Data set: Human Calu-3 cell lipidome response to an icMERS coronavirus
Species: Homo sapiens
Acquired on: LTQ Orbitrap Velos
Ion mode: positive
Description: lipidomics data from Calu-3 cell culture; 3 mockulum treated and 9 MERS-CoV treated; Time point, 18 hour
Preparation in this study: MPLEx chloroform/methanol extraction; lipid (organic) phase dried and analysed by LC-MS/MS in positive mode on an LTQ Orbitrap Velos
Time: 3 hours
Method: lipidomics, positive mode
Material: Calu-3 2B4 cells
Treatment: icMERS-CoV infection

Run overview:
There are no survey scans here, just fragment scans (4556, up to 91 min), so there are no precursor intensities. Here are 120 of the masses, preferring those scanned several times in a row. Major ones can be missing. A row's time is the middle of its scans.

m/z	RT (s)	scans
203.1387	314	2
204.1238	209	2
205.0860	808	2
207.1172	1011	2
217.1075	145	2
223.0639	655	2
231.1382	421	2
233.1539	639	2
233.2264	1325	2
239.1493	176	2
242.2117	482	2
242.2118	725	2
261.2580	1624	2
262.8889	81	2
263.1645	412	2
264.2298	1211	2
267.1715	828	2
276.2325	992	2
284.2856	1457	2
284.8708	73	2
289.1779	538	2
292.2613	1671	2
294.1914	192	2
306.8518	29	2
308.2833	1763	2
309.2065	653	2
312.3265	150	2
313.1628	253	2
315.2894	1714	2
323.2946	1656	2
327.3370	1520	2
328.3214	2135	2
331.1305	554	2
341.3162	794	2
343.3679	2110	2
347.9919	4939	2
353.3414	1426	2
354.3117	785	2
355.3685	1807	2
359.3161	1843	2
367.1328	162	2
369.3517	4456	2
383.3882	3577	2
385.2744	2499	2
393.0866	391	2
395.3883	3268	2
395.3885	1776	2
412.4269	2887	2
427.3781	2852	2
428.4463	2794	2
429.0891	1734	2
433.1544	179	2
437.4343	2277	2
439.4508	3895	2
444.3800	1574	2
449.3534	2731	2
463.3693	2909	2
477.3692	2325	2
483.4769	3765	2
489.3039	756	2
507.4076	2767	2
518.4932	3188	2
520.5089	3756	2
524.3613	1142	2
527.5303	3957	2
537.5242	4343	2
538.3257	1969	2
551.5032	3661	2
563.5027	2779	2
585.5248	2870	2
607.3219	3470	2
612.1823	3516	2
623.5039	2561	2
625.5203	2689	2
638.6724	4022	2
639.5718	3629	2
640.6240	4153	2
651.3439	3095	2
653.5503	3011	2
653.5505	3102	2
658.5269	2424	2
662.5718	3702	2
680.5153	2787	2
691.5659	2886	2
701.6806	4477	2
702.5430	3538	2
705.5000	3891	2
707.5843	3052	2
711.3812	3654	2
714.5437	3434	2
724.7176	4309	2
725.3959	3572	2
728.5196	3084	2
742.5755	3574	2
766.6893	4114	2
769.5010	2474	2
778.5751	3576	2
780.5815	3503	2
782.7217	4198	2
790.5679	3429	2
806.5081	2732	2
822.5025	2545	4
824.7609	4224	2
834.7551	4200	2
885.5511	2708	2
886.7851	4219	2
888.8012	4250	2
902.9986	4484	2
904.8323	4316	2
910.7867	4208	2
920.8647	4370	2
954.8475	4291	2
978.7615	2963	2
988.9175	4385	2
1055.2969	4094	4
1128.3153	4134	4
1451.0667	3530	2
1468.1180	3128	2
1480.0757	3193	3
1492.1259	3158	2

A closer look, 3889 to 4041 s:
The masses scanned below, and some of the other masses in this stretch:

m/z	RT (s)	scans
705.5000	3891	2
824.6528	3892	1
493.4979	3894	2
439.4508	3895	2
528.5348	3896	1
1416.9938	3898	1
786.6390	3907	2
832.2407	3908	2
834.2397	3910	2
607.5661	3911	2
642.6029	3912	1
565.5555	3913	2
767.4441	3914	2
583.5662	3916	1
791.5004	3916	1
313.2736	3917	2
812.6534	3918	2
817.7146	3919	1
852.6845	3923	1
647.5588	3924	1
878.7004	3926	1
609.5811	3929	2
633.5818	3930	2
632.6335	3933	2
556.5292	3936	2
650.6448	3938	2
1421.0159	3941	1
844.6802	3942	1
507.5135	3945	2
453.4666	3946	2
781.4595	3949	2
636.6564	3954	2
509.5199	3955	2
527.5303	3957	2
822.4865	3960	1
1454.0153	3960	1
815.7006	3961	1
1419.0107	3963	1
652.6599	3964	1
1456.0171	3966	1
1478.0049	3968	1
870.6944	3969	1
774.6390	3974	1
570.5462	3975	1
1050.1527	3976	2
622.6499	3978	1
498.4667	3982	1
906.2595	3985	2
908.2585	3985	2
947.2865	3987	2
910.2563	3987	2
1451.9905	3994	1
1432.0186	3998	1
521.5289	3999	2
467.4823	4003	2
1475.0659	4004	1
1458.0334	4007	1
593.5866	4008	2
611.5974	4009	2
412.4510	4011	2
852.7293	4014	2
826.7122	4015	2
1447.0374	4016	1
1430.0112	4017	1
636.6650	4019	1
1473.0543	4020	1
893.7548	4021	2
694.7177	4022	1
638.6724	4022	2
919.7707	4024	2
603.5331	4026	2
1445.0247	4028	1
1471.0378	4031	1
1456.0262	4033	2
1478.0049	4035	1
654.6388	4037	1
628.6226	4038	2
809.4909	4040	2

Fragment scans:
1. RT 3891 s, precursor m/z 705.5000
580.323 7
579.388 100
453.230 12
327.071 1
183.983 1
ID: Tentative composition C45H70O4P+. This scan alone may not settle the call. Much of the strong signal is not assigned to this ion.

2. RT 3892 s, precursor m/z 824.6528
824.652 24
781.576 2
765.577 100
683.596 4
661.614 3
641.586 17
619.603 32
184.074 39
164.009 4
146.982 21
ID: Tentative composition C46H92NNaO7P+.
Peaks:
824.652: precursor
765.577: C43H83NaO7P+ (loss of C3H9N)
146.982: C2H5NaO4P+

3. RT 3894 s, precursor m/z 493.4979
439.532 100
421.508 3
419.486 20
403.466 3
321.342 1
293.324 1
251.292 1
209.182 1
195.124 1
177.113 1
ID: Tentative composition C33H65O2+. This scan alone may not settle the call. Much of the strong signal is not assigned to this ion.

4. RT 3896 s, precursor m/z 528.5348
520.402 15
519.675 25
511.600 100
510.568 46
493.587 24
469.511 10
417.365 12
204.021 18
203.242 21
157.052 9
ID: Tentative composition C33H70NO3+. This scan alone may not settle the call. Much of the strong signal is not assigned to this ion.

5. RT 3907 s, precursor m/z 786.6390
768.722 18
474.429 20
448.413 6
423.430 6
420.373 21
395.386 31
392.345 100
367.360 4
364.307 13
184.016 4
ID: Tentatively the lipid PE O-40:2 (C45H88NO7P, [M+H]+). This scan alone may not settle the call.
Peaks:
184.016: C7H7NO3P+

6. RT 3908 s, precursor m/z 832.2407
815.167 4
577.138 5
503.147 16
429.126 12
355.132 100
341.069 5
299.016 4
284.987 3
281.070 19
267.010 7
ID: Likely siloxane background ion. This scan alone may not settle the call.

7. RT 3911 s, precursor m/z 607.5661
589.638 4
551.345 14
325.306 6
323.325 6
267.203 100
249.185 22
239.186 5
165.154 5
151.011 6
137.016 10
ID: Composition C39H75O4+; not identified further. This scan alone may not settle the call.

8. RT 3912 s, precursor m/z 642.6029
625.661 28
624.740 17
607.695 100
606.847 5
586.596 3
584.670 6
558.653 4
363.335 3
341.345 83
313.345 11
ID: Tentative composition C39H80NO5+.

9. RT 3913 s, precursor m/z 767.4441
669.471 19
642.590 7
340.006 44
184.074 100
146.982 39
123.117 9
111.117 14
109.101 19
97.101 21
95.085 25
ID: Low-mass fragments fit 123.117 C9H15+, 111.117 C8H15+, 109.101 C8H13+, 97.101 C7H13+, 95.085 C7H11+. Formula: undetermined. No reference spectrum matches.

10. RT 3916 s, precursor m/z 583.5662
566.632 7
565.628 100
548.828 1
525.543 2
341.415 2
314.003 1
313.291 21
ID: Tentative composition C37H75O4+. This scan alone may not settle the call. Much of the strong signal is not assigned to this ion.

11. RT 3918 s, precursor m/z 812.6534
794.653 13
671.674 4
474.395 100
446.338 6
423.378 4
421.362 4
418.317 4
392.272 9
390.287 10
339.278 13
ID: Ion C47H91NO7P+, likely [M+H]+ of C47H90NO7P; structure open. Likely class: Glycerophospholipids. This scan alone may not settle the call.
Peaks:
474.395: C30H52NO3+

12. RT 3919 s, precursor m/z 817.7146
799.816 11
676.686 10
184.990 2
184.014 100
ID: Probably PE-Cer 45:0;O2, C47H97N2O6P, as [M+H]+. This scan alone may not settle the call.

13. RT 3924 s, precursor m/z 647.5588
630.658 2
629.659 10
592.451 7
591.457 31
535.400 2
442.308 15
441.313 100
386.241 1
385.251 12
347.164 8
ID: Composition C39H76NaO5+; not identified further. This scan alone may not settle the call.

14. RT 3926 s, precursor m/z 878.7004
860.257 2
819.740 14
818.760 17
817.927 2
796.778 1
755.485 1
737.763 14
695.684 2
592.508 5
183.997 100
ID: Tentative composition C52H97NO7P+. This scan alone may not settle the call. Much of the strong signal is not assigned to this ion.

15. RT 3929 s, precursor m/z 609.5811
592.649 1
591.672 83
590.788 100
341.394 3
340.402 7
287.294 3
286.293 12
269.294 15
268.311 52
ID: Likely inorganic or metal-containing ion. This scan alone may not settle the call.

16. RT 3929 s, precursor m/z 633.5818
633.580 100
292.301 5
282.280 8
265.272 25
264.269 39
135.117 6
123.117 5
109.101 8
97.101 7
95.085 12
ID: Tentative composition C41H77O4+. This scan alone may not settle the call.

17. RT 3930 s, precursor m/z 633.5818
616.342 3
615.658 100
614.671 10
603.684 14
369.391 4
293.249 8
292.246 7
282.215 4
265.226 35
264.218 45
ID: Tentative composition C41H77O4+. This scan alone may not settle the call. Much of the strong signal is not assigned to this ion.

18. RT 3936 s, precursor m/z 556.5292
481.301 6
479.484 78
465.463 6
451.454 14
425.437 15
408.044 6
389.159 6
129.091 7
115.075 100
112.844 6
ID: Tentative composition C34H70NO4+.
Peaks:
479.484: C32H63O2+ (loss of C2H7NO2)
425.437: C28H57O2+
129.091: C7H13O2+
115.075: C6H11O2+

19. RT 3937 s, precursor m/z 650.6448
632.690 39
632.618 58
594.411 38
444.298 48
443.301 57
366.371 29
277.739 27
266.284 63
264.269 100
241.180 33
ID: Probably Cer 42:1;O2, C42H83NO3, as [M+H]+.

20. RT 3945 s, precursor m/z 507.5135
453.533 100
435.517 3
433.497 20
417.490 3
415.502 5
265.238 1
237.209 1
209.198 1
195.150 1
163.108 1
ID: Likely inorganic or metal-containing ion.

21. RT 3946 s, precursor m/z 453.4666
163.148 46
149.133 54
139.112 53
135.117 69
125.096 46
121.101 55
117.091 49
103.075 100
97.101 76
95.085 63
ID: Tentative composition C30H61O2+.
Peaks:
163.148: C12H19+
149.133: C11H17+
139.112: C9H15O+
135.117: C10H15+
125.096: C8H13O+
121.101: C9H13+
117.091: C6H13O2+
103.075: C5H11O2+
97.101: C7H13+
95.085: C7H11+

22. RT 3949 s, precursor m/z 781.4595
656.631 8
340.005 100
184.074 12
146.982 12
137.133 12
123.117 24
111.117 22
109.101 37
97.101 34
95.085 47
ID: Low-mass fragments fit 137.133 C10H17+, 123.117 C9H15+, 111.117 C8H15+, 109.101 C8H13+, 97.101 C7H13+, 95.085 C7H11+. Formula: undetermined. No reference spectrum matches.

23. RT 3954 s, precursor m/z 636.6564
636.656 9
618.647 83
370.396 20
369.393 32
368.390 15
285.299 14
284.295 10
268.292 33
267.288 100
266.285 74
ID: Tentative composition C42H84NO2+. The selected precursor is its M+2 isotope peak.

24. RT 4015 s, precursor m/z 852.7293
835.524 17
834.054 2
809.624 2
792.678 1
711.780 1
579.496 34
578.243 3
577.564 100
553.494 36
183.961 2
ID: Tentative composition C51H98NO8+. This scan alone may not settle the call.

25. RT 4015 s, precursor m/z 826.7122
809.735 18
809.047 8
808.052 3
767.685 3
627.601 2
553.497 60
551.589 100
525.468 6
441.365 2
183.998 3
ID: Composition C49H96NO8+; not identified further. This scan alone may not settle the call.

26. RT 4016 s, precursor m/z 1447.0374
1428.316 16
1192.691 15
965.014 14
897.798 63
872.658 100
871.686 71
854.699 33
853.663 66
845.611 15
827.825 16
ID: Tentative composition C79H150NO17P2+. Much of the strong signal is not assigned to this ion.

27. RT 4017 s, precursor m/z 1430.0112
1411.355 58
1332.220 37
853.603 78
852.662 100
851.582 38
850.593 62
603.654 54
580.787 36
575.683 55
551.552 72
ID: Tentative composition C79H147O17P2+. This ion alone may not settle the call. Much of the strong signal is not assigned to this ion.

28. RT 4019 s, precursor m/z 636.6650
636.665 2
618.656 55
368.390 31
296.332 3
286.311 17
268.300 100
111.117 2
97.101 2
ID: Tentatively N-[(2S,3R)-3-hydroxyoctadecan-2-yl]tetracosanamide, CCCCCCCCCCCCCCCCCCCCCCCC(=O)NC(C)C(O)CCCCCCCCCCCCCCC or a related isomer (C42H85NO2, [M+H]+).
Peaks:
636.665: precursor
618.656: C42H84NO+ (loss of H2O)
368.390: C24H50NO+
286.311: C18H40NO+
268.300: C18H38N+

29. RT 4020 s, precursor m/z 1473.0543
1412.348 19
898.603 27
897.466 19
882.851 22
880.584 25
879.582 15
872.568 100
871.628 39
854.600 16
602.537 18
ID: Tentative composition C81H152NO17P2+. Much of the strong signal is not assigned to this ion.

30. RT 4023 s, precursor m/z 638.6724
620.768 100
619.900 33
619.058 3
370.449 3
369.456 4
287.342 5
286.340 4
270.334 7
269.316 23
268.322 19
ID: Tentative composition C42H86NO2+. The selected precursor is its M+2 isotope peak.

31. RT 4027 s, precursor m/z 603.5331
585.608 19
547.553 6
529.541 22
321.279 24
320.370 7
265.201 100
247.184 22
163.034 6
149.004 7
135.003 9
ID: Composition C39H71O4+; not identified further. This scan alone may not settle the call.

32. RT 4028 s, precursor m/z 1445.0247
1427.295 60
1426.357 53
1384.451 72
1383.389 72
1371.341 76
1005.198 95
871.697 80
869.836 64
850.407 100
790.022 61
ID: Tentative composition C77H149NNaO17P2+. This ion alone may not settle the call. Much of the strong signal is not assigned to this ion.

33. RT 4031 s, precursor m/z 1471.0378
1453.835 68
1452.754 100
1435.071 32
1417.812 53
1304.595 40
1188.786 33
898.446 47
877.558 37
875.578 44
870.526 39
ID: Tentative composition C81H150NO17P2+. Much of the strong signal is not assigned to this ion.

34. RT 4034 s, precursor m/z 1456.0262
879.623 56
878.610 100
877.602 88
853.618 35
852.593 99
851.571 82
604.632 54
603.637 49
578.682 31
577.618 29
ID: Tentative composition C81H149O17P2+. This ion alone may not settle the call. Much of the strong signal is not assigned to this ion.

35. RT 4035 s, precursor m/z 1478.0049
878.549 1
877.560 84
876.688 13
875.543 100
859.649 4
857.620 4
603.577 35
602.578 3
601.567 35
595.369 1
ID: Tentative composition C81H148NaO17P2+. This scan alone may not settle the call. Much of the strong signal is not assigned to this ion.

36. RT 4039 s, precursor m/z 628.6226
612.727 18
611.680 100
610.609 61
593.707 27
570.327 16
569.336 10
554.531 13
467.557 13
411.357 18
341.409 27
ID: Tentative composition C39H82NO4+. This scan alone may not settle the call.

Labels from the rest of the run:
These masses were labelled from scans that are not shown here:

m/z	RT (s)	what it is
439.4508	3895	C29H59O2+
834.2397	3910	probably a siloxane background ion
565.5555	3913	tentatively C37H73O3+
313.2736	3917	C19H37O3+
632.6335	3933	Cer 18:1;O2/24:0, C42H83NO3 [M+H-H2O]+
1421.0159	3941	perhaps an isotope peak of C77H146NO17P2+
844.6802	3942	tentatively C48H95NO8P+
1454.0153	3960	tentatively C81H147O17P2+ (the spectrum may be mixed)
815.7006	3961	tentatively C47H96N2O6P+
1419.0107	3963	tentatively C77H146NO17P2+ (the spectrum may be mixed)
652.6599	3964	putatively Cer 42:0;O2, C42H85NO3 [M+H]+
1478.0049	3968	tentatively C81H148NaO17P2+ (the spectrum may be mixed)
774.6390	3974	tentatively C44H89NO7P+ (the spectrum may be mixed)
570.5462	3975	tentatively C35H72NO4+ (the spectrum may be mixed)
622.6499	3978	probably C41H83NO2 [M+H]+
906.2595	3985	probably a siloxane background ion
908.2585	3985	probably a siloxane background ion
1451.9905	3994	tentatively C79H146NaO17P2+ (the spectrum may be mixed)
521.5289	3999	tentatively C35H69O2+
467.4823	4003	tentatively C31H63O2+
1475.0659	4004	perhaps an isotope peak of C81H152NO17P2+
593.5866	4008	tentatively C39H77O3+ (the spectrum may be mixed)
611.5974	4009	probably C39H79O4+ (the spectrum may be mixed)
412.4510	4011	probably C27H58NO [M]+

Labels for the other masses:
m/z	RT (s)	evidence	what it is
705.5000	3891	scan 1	tentatively C45H70O4P+ (the spectrum may be mixed)
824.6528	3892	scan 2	tentatively C46H92NNaO7P+
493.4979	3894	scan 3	tentatively C33H65O2+ (the spectrum may be mixed)
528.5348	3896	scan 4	tentatively C33H70NO3+ (the spectrum may be mixed)
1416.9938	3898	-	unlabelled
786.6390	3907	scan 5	tentatively PE O-40:2, C45H88NO7P [M+H]+
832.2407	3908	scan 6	probably a siloxane background ion
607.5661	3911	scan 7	probably C39H75O4+
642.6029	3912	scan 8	tentatively C39H80NO5+
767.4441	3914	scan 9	unlabelled
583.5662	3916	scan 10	tentatively C37H75O4+ (the spectrum may be mixed)
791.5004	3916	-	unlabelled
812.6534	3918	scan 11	probably C47H90NO7P [M+H]+
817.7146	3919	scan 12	likely PE-Cer 45:0;O2, C47H97N2O6P [M+H]+
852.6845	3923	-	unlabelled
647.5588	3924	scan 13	probably C39H76NaO5+
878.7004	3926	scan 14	tentatively C52H97NO7P+ (the spectrum may be mixed)
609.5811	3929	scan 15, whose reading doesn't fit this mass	unlabelled
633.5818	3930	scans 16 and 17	tentatively C41H77O4+
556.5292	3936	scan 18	tentatively C34H70NO4+
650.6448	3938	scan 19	likely Cer 42:1;O2, C42H83NO3 [M+H]+
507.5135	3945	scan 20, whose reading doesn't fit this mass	unlabelled
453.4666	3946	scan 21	tentatively C30H61O2+
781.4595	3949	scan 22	unlabelled
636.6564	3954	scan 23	perhaps an isotope peak of C42H84NO2+
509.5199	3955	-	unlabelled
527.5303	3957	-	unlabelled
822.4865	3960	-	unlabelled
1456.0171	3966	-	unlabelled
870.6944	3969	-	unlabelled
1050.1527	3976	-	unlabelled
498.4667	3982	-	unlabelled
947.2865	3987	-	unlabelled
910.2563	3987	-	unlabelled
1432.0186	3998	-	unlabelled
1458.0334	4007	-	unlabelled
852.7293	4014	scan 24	tentatively C51H98NO8+
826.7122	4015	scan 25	probably C49H96NO8+
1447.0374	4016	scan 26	tentatively C79H150NO17P2+ (the spectrum may be mixed)
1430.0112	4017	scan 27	tentatively C79H147O17P2+ (the spectrum may be mixed)
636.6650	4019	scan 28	tentatively N-[(2S,3R)-3-hydroxyoctadecan-2-yl]tetracosanamide or an isomer, C42H85NO2 [M+H]+
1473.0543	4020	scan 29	tentatively C81H152NO17P2+ (the spectrum may be mixed)
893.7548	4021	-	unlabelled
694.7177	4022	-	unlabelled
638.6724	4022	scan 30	perhaps an isotope peak of C42H86NO2+
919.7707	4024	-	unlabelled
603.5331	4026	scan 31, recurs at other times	probably C39H71O4+ (perhaps background, or a peak's tail)
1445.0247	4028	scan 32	tentatively C77H149NNaO17P2+ (the spectrum may be mixed)
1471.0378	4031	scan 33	tentatively C81H150NO17P2+ (the spectrum may be mixed)
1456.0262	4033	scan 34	tentatively C81H149O17P2+ (the spectrum may be mixed)
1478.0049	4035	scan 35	tentatively C81H148NaO17P2+ (the spectrum may be mixed)
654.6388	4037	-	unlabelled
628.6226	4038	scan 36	tentatively C39H82NO4+
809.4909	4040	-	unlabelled